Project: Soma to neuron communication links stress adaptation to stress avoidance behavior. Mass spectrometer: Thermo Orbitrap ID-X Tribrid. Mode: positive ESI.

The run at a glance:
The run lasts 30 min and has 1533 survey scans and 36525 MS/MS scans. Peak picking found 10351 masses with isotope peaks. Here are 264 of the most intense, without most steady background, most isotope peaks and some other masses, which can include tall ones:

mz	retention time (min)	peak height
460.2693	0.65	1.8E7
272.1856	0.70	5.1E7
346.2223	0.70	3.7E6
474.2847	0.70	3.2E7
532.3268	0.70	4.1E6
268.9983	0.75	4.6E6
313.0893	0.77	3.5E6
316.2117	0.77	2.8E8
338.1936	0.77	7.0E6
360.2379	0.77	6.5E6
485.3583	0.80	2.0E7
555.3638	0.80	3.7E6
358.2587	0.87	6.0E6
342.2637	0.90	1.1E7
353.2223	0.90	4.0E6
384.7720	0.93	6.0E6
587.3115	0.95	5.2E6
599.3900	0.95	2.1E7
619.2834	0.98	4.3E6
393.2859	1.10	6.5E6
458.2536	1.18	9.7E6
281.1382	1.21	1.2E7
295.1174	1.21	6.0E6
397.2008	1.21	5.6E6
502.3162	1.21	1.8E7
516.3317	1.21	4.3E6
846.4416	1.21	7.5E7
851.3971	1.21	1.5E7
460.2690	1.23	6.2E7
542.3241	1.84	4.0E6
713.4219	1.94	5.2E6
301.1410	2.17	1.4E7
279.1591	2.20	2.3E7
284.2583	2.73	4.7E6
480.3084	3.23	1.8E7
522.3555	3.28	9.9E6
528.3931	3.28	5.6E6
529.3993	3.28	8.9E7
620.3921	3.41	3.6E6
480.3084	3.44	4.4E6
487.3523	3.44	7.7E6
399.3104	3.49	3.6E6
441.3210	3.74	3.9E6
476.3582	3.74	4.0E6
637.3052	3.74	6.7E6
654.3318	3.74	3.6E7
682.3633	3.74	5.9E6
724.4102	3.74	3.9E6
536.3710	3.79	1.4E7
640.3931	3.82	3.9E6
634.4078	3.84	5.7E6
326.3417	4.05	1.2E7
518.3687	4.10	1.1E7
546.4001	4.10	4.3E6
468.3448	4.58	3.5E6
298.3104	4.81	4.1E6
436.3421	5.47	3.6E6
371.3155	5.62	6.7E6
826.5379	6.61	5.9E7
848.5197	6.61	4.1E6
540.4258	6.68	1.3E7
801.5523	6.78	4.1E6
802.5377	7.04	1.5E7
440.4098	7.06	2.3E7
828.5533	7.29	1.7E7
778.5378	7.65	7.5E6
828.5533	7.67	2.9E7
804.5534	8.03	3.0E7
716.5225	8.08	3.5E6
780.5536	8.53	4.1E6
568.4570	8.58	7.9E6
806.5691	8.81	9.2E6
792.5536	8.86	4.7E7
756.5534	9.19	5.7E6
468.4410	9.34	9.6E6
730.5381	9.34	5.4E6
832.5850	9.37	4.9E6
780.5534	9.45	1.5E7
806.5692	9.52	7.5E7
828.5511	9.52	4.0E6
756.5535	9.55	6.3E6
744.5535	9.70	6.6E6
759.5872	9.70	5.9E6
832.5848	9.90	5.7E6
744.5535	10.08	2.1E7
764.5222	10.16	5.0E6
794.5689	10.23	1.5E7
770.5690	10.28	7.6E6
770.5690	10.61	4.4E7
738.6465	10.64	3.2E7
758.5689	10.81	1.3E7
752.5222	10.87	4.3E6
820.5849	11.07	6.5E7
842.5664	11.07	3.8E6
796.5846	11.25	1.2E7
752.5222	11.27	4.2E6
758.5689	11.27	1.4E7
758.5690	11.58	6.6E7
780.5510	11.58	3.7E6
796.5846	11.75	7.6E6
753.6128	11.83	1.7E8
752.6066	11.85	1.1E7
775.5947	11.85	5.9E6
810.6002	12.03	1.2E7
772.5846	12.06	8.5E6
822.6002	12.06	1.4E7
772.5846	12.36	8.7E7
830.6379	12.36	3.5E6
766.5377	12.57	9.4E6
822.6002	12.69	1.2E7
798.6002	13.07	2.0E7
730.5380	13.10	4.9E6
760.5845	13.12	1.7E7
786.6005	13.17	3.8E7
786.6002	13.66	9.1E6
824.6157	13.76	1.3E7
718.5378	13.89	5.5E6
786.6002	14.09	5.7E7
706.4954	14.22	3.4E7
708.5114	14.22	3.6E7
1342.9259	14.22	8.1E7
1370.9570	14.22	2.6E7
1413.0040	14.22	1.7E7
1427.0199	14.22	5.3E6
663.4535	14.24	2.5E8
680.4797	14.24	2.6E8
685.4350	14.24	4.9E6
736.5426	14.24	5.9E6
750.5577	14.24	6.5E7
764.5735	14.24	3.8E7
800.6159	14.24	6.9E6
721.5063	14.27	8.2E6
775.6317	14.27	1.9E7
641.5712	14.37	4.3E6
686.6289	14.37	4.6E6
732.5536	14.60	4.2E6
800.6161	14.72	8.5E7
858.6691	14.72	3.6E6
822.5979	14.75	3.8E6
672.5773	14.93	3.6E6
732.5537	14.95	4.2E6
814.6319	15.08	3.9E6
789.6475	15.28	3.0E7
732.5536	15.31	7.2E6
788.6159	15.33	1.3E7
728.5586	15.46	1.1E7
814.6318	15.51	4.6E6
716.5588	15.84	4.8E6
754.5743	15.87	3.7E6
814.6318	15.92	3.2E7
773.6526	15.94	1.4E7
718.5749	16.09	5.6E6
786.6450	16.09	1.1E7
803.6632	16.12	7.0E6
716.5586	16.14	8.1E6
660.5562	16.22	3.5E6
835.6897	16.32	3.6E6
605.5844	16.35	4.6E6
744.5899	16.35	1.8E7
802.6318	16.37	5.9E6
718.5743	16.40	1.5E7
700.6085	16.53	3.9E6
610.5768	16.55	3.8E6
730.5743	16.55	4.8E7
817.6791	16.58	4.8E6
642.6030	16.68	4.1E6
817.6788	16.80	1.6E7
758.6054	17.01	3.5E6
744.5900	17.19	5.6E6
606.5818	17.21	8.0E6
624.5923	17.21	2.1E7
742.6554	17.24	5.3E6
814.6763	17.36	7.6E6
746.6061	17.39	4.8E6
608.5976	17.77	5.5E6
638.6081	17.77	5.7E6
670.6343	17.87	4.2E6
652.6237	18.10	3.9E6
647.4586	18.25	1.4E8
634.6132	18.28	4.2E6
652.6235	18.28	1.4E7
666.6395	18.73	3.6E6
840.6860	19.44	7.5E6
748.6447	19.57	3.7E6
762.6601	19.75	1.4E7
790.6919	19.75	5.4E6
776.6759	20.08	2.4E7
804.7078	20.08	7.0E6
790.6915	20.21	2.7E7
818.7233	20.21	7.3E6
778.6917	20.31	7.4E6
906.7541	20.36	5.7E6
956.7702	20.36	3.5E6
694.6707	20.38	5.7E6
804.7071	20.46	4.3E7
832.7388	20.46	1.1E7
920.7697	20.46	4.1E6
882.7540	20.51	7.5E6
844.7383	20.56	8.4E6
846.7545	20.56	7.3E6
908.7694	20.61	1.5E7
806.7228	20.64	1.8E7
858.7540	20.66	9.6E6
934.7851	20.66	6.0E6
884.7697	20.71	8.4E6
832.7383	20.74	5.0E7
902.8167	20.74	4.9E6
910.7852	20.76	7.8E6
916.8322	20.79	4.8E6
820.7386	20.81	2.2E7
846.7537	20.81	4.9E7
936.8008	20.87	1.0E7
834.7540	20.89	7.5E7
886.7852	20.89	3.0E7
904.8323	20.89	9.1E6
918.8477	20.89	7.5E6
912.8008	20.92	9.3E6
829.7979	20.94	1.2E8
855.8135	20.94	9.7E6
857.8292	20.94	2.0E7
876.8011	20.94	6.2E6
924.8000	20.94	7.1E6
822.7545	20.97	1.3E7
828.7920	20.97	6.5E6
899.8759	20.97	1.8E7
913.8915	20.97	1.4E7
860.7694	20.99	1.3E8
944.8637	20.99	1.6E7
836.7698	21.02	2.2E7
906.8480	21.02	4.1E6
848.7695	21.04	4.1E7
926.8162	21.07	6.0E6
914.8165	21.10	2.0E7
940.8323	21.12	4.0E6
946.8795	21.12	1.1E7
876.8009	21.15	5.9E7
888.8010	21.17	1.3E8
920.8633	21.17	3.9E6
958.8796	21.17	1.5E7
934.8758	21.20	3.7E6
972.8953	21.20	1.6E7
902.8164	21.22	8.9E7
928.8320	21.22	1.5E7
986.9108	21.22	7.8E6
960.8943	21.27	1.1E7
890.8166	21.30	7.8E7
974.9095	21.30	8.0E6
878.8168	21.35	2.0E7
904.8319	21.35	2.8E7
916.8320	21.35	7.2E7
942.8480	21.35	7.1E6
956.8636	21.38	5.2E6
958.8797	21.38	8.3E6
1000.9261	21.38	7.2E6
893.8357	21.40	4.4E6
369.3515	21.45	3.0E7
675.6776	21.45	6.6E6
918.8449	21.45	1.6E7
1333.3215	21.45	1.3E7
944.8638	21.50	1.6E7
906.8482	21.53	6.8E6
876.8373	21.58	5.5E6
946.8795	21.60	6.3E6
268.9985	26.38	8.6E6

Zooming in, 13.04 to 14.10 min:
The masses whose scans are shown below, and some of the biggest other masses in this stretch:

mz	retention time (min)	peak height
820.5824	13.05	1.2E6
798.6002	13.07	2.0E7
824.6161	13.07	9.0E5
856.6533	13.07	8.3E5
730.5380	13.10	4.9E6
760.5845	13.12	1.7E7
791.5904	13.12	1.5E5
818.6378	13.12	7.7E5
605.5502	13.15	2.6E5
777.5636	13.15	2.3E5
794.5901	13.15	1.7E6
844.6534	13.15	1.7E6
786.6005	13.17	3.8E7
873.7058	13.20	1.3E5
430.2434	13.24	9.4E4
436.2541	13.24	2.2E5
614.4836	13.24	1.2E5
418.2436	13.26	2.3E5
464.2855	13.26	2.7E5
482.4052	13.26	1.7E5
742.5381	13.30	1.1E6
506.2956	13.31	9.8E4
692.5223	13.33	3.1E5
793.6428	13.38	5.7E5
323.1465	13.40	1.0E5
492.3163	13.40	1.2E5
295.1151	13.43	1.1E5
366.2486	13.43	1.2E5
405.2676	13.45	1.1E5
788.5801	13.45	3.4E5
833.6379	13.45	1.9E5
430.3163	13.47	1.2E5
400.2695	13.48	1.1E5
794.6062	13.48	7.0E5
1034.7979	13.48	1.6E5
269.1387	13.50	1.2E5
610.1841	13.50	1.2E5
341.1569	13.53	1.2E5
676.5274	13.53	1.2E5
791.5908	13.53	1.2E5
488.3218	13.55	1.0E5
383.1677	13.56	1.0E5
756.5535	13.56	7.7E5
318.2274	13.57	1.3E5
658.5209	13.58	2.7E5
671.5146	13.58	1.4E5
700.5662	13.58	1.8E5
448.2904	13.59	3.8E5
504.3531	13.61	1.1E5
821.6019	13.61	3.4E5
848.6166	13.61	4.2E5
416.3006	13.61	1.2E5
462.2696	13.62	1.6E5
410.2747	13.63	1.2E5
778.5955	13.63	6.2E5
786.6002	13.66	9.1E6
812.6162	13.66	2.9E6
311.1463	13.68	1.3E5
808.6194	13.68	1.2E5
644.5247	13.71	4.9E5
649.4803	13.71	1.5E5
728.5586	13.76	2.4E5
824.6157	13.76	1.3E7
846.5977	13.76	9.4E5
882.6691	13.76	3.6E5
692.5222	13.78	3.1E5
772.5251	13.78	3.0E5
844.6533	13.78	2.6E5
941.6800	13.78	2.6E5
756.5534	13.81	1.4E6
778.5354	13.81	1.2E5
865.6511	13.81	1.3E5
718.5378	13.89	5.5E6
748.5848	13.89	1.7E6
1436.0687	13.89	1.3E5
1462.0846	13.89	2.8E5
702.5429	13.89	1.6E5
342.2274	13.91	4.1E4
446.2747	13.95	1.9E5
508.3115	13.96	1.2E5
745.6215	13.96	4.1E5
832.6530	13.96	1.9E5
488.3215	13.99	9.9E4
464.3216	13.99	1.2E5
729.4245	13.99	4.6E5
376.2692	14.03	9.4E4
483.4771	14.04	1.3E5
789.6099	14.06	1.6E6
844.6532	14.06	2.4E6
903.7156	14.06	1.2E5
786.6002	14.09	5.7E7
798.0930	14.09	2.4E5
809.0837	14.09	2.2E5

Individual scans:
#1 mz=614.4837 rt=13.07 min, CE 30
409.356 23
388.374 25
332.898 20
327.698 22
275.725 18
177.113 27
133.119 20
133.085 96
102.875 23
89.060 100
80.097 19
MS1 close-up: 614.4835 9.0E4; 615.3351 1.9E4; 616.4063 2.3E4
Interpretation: Best ion formula, uncertain: C31H68NO10+.

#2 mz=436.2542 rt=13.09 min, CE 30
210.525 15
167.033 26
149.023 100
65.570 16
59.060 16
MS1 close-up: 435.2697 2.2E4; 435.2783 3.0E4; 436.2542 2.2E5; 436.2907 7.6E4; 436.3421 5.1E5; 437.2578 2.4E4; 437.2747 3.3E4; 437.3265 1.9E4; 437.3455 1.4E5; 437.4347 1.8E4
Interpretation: Best ion formula, uncertain: C20H38NO9+. Another ion of the same compound would help confirm this. Confidence 0.75. The spectrum may be mixed.
Peak assignments:
- 149.023 C8H5O3+
- 167.033 C8H7O4+

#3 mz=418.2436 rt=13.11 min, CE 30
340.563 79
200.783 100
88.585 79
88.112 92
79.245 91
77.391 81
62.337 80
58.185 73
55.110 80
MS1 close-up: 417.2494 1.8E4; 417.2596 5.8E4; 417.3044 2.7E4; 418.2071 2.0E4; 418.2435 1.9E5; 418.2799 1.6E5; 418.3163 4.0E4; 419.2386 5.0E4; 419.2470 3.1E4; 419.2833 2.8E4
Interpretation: Best ion formula, uncertain: C20H36NO8+. A better scan would help confirm this. Much of the strong signal is not assigned to this ion. The spectrum may be mixed.

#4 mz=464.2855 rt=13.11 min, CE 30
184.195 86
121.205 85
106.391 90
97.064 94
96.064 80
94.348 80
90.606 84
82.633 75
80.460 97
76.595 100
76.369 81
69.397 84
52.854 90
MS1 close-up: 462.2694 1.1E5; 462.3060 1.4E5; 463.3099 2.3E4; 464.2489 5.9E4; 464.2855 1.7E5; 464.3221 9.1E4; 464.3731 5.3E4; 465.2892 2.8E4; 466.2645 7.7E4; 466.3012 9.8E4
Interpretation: Best ion formula, uncertain: C22H42NO9+. Another ion of the same compound would help confirm this. Much of the strong signal is not assigned to this ion. The spectrum may be mixed.

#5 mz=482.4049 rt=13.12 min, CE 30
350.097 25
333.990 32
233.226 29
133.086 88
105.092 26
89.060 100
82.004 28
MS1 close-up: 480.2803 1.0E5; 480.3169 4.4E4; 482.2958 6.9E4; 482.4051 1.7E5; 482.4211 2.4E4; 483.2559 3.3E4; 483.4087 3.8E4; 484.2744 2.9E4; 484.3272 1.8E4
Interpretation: Ion C25H56NO7+, likely [M+NH4]+ of C25H52O7; structure open. A better scan would help confirm this. Confidence 0.92.
Peak assignments:
- 82.004 C4H2O2+•
- 233.226 C17H29+

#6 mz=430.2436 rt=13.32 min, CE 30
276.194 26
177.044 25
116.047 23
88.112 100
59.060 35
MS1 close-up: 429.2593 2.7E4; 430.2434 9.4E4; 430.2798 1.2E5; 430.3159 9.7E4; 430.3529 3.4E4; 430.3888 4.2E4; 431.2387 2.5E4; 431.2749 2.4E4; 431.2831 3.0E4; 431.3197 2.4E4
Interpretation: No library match. No confident formula. Fragments with one fitting formula: 88.112 C5H14N+, 59.060 C2H7N2+. The spectrum may be mixed.

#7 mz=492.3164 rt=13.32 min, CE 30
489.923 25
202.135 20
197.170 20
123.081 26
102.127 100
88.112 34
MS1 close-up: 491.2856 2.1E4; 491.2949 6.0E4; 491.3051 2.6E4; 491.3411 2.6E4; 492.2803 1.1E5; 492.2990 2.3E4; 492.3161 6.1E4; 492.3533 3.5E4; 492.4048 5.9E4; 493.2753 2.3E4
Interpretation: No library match. No confident formula. Fragments with one fitting formula: 123.081 C8H11O+, 102.127 C6H16N+. The spectrum may be mixed.

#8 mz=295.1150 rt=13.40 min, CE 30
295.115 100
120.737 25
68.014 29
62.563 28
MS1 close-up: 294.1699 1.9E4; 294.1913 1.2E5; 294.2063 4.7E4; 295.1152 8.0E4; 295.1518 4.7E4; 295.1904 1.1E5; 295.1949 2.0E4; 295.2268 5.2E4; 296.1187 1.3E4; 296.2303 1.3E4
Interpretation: Best ion formula, uncertain: C13H20NaO6+. Another ion of the same compound would help confirm this. The spectrum may be mixed.

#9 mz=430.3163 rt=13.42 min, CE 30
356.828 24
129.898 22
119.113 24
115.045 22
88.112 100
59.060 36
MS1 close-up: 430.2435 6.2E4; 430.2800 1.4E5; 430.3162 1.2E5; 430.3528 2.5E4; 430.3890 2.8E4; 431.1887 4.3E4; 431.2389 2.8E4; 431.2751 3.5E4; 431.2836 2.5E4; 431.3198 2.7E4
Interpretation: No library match. No confident formula. Fragments with one fitting formula: 88.112 C5H14N+, 59.060 C2H7N2+. The spectrum may be mixed.

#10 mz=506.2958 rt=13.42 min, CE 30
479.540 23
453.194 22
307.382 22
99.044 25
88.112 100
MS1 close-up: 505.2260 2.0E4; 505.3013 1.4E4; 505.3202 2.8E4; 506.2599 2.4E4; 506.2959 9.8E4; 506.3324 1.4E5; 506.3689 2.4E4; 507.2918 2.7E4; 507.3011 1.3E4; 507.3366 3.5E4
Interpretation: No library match. Tentative formulas, best first: C24H44NO10+, score 0.12. Fragments with one fitting formula: 88.112 C5H14N+. The spectrum may be mixed.

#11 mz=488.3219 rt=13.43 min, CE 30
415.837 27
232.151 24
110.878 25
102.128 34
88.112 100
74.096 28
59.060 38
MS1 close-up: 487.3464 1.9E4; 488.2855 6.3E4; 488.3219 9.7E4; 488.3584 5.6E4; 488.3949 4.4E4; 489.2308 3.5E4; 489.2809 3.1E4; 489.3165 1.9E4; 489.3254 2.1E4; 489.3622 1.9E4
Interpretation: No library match. No confident formula. Fragments with one fitting formula: 102.128 C6H16N+, 88.112 C5H14N+, 74.096 C4H12N+, 59.060 C2H7N2+. The spectrum may be mixed.

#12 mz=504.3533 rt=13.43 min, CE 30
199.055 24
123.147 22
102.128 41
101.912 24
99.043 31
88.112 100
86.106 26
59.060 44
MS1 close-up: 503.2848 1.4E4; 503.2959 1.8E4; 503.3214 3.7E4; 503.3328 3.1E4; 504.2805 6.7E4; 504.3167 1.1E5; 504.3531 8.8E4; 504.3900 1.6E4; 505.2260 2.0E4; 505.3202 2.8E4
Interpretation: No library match. No confident formula. Fragments with one fitting formula: 102.128 C6H16N+, 99.043 C5H7O2+, 88.112 C5H14N+, 59.060 C2H7N2+. The spectrum may be mixed.

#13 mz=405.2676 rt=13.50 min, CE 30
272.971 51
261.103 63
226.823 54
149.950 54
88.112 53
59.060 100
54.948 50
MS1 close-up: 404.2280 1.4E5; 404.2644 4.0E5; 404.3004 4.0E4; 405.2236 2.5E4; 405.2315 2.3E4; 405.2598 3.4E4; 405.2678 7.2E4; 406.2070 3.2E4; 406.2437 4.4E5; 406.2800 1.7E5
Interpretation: Best ion formula, uncertain: C20H38NO7+. What was isolated is the M+1 isotope of that ion. The spectrum may be mixed.

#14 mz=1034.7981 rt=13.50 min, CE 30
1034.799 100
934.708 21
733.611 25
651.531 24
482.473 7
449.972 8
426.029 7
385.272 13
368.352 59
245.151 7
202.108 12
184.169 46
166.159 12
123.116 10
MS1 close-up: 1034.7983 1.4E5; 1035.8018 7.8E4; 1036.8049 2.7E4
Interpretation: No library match. No confident formula. Fragments with one fitting formula: 166.159 C11H20N+, 123.116 C9H15+.

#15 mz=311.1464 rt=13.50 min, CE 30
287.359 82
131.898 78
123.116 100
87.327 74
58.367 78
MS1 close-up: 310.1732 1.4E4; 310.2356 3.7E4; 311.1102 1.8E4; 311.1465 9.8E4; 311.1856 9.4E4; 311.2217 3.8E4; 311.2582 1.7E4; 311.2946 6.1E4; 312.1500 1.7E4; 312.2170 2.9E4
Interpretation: Best ion formula, uncertain: C14H24NaO6+. Another ion of the same compound would help confirm this. Much of the strong signal is not assigned to this ion. The spectrum may be mixed.

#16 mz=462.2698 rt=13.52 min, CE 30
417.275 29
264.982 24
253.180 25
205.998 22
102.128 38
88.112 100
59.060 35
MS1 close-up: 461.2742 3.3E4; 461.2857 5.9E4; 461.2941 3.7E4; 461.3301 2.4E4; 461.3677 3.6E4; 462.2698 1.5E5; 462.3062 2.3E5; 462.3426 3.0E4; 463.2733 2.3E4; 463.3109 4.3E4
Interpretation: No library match. No confident formula. Fragments with one fitting formula: 102.128 C6H16N+, 88.112 C5H14N+, 59.060 C2H7N2+. The spectrum may be mixed.

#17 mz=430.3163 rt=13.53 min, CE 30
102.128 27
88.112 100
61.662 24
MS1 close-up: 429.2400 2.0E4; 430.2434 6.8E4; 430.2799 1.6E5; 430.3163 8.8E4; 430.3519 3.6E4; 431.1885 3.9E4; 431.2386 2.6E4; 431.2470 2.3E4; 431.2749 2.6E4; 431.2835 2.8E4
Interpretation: Best ion formula, uncertain: C23H44NO6+. Confidence 0.62. The spectrum may be mixed.
Peak assignments:
- 88.112 C5H14N+
- 102.128 C6H16N+

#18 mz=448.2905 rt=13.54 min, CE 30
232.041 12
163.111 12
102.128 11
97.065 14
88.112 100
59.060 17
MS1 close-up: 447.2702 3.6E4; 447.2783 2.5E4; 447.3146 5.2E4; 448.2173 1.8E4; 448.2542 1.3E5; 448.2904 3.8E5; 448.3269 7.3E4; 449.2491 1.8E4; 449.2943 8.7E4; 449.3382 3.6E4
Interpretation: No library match. No confident formula. Fragments with one fitting formula: 163.111 C11H15O+, 102.128 C6H16N+, 97.065 C6H9O+, 88.112 C5H14N+, 59.060 C2H7N2+.

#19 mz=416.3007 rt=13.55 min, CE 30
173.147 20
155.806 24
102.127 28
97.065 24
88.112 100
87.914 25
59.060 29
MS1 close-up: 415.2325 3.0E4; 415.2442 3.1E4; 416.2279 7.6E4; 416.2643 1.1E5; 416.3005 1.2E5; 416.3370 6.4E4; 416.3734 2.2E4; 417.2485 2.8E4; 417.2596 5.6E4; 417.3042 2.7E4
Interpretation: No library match. Tentative formulas, best first: C22H42NO6+, score 0.19. Fragments with one fitting formula: 97.065 C6H9O+, 88.112 C5H14N+, 59.060 C2H7N2+. The spectrum may be mixed.

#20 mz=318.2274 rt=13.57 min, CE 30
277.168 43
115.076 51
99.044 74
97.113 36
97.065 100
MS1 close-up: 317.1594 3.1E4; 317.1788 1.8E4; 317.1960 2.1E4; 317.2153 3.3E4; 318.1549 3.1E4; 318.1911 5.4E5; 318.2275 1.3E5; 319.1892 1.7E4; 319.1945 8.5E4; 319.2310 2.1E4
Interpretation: The ion is C16H32NO5+. Confidence 0.91.
Peak assignments:
- 97.065 C6H9O+
- 99.044 C5H7O2+
- 115.076 C6H11O2+

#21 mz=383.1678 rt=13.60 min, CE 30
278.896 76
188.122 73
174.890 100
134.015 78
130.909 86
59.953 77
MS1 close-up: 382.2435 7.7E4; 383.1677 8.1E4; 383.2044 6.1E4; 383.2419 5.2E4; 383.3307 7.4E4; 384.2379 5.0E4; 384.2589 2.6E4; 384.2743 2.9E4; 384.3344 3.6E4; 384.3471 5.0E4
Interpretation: The ion is C17H28NaO8+. Another ion of the same compound would help confirm this. The spectrum may be mixed.

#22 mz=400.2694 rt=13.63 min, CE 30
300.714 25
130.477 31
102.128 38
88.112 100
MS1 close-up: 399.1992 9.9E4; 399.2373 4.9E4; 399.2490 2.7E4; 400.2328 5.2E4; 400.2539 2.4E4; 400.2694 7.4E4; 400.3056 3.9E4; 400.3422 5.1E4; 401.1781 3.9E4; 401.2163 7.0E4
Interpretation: Best ion formula, uncertain: C21H38NO6+. A better scan would help confirm this. Confidence 0.74. The spectrum may be mixed.
Peak assignments:
- 88.112 C5H14N+
- 102.128 C6H16N+

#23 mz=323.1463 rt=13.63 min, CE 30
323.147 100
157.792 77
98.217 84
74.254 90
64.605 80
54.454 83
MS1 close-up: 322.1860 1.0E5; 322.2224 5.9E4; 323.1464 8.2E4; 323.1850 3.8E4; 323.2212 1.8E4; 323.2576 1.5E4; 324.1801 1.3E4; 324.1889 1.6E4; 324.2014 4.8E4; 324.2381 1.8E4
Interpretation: Best ion formula, uncertain: C15H24NaO6+. Another ion of the same compound would help confirm this. Much of the strong signal is not assigned to this ion.

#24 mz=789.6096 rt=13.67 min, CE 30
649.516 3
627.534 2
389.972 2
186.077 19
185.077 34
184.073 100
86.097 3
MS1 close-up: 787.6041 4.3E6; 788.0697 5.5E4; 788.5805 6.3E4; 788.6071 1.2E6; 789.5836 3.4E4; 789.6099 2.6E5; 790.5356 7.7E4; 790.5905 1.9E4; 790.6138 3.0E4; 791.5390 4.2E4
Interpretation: Best ion formula, uncertain: C43H86N2O8P+. Another ion of the same compound would help confirm this. Confidence 0.81.
Peak assignments:
- 184.073 C5H15NO4P+

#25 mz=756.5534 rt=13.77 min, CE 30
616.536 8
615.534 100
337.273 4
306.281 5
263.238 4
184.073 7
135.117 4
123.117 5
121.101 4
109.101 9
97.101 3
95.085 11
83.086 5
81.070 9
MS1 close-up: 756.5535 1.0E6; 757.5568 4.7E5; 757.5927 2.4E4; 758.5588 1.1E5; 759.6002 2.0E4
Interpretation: The ion is C42H79NO8P+. Confidence 1.00.
Peak assignments:
- 81.070 C6H9+
- 83.086 C6H11+
- 95.085 C7H11+
- 109.101 C8H13+
- 121.101 C9H13+
- 123.117 C9H15+
- 184.073 C5H15NO4P+
- 263.238 C18H31O+
- 337.273 C21H37O3+
- 615.534 C40H71O4+

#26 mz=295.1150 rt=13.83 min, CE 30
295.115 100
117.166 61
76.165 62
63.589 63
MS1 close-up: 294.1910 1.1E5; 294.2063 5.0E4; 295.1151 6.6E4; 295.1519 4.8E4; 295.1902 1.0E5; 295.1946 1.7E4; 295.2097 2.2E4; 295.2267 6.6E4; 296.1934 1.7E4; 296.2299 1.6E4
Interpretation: Best ion formula, uncertain: C13H20NaO6+. Another ion of the same compound would help confirm this. Much of the strong signal is not assigned to this ion. The spectrum may be mixed.

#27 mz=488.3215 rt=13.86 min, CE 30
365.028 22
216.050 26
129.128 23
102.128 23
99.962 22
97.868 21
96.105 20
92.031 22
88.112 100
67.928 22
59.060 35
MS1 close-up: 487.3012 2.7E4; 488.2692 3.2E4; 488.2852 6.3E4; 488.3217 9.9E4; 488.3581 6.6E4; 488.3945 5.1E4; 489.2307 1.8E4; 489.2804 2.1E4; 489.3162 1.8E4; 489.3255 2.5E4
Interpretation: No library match. No confident formula. Fragments with one fitting formula: 102.128 C6H16N+, 88.112 C5H14N+, 59.060 C2H7N2+. The spectrum may be mixed.

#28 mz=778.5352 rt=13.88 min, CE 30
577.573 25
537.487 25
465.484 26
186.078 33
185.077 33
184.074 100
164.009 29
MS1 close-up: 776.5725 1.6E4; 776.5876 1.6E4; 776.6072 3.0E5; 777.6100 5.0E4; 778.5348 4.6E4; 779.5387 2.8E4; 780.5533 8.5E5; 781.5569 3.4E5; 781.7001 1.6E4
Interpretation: The ion is C42H78NNaO8P+. A better scan would help confirm this. Confidence 0.92.
Peak assignments:
- 164.009 C2H8NNaO4P+
- 537.487 C34H65O4+

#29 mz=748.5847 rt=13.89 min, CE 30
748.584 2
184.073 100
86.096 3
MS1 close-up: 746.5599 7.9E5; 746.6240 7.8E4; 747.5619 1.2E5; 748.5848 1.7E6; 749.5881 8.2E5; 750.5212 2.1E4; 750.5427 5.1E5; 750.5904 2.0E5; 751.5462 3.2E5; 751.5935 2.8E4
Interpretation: [M+H]+ of PC 33:0, C41H82NO8P. Confidence 0.97.
Peak assignments:
- 184.073 C5H15NO4P+
- 748.584 precursor

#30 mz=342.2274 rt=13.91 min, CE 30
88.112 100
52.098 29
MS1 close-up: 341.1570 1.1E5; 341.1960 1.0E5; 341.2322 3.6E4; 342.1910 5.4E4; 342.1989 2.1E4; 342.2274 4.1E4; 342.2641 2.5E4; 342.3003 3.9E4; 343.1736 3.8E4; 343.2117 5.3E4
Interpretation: Best ion formula, uncertain: C18H32NO5+. Another ion of the same compound would help confirm this. Confidence 0.89. The spectrum may be mixed.
Peak assignments:
- 88.112 C5H14N+

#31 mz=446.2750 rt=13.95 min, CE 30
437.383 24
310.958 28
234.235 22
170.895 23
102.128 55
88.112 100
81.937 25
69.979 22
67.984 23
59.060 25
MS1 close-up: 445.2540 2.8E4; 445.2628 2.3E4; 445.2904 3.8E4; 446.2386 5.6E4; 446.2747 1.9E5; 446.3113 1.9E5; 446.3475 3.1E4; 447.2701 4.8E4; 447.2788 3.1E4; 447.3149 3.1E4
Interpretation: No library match. No confident formula. Fragments with one fitting formula: 102.128 C6H16N+, 88.112 C5H14N+, 59.060 C2H7N2+. The spectrum may be mixed.

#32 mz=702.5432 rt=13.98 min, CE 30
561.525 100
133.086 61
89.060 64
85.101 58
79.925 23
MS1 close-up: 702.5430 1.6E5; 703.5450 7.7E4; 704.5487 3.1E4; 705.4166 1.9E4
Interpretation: Likely the lipid PE O-34:2 (C39H76NO7P, [M+H]+). Confidence 0.71.
Peak assignments:
- 85.101 C6H13+

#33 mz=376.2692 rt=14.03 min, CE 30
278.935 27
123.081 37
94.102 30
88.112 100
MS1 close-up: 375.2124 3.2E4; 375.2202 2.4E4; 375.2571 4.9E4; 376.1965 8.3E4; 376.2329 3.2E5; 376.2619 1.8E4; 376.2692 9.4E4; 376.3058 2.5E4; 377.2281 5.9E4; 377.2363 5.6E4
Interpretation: The ion is C19H38NO6+. Confidence 0.90.
Peak assignments:
- 88.112 C5H14N+
- 123.081 C8H11O+

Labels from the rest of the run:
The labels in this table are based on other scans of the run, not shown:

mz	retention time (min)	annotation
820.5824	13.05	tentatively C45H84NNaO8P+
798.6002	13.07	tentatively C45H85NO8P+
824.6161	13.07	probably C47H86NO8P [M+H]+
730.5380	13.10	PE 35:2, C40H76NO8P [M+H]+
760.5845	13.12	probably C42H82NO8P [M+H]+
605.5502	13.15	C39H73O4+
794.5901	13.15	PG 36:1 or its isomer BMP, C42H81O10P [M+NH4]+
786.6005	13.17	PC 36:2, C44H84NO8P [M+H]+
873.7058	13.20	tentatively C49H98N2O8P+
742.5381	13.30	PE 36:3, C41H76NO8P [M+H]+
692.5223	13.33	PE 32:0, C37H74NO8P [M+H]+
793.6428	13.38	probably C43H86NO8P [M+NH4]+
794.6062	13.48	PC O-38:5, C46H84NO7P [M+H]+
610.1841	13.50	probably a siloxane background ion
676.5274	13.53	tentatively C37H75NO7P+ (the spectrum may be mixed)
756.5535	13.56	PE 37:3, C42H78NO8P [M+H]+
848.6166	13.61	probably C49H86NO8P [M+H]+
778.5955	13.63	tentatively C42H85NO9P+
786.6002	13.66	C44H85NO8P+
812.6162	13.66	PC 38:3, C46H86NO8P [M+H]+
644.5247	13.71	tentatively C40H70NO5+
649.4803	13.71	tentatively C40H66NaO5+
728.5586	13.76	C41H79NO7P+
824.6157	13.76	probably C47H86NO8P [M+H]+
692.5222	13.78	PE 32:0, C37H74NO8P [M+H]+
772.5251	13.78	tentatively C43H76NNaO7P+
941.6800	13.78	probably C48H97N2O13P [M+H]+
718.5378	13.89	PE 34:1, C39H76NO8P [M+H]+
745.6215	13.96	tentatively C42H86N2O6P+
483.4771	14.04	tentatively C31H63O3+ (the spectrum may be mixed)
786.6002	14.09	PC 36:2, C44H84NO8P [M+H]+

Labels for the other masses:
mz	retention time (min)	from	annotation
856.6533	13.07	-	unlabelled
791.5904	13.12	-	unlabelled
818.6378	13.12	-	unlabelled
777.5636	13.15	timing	probably [M+H]+ of the molecule that gives 794.5901 (PG 36:1 or its isomer BMP)
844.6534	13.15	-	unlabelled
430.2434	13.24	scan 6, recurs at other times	unlabelled (perhaps background, or a peak's tail)
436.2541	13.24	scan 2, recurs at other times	tentatively C20H38NO9+ (the spectrum may be mixed) (perhaps background, or a peak's tail)
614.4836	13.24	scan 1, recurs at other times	tentatively C31H68NO10+ (perhaps background, or a peak's tail)
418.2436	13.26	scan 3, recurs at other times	tentatively C20H36NO8+ (the spectrum may be mixed) (perhaps background, or a peak's tail)
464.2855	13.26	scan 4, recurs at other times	tentatively C22H42NO9+ (the spectrum may be mixed) (perhaps background, or a peak's tail)
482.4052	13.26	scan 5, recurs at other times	probably C25H52O7 [M+NH4]+ (perhaps background, or a peak's tail)
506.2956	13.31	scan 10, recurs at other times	unlabelled (perhaps background, or a peak's tail)
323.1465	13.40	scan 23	tentatively C15H24NaO6+ (the spectrum may be mixed)
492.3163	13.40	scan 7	unlabelled
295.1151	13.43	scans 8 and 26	tentatively C13H20NaO6+ (the spectrum may be mixed)
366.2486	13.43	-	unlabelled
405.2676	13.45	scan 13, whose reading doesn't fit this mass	unlabelled
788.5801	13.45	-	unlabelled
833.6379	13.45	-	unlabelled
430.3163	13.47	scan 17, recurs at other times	tentatively C23H44NO6+ (the spectrum may be mixed) (perhaps background, or a peak's tail)
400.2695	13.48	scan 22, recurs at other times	tentatively C21H38NO6+ (the spectrum may be mixed) (perhaps background, or a peak's tail)
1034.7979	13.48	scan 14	unlabelled
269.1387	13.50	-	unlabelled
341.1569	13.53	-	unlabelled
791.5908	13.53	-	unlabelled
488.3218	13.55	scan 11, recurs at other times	unlabelled (perhaps background, or a peak's tail)
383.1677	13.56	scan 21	probably C17H28NaO8+ (the spectrum may be mixed)
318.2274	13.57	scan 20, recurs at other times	C16H32NO5+ (perhaps background, or a peak's tail)
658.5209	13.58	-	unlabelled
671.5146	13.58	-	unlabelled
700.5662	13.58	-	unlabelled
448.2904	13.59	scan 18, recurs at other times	unlabelled (perhaps background, or a peak's tail)
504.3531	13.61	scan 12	unlabelled
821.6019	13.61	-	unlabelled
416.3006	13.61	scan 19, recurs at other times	unlabelled (perhaps background, or a peak's tail)
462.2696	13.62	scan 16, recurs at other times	unlabelled (perhaps background, or a peak's tail)
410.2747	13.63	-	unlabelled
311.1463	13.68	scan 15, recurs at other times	tentatively C14H24NaO6+ (the spectrum may be mixed) (perhaps background, or a peak's tail)
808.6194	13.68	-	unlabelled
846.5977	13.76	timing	probably [M+Na]+ of the molecule that gives 824.6157 (C47H86NO8P)
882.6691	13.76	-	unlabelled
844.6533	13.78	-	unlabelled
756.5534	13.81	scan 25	C42H79NO8P+
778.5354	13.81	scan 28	probably C42H78NNaO8P+
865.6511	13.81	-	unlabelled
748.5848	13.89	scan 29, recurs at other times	PC 33:0, C41H82NO8P [M+H]+ (perhaps background, or a peak's tail)
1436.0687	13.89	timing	probably [2M+H]+ of the molecule that gives 718.5378 (PE 34:1)
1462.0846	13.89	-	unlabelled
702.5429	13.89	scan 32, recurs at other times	likely PE O-34:2, C39H76NO7P [M+H]+ (perhaps background, or a peak's tail)
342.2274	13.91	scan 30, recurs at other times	tentatively C18H32NO5+ (the spectrum may be mixed) (perhaps background, or a peak's tail)
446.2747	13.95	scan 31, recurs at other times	unlabelled (perhaps background, or a peak's tail)
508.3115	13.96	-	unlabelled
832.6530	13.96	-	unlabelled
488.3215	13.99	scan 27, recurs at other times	unlabelled (perhaps background, or a peak's tail)
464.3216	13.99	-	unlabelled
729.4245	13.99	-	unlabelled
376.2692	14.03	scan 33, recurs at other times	C19H38NO6+ (perhaps background, or a peak's tail)
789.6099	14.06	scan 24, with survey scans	probably an isotope peak of 786.6002, and not the ion that its scan alone suggests
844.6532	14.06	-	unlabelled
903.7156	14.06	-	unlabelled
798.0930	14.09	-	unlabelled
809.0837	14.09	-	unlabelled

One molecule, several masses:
- At 13.15 min, 2 masses probably come from one molecule, PG 36:1 or its isomer BMP (C42H81O10P): 794.5901 [M+NH4]+ and 777.5636 [M+H]+.
- At 13.76 min, 2 masses probably come from one molecule, C47H86NO8P: 824.6157 [M+H]+ and 846.5977 [M+Na]+.
- At 13.89 min, 2 masses probably come from one molecule, PE 34:1 (C39H76NO8P): 718.5378 [M+H]+ and 1436.0687 [2M+H]+.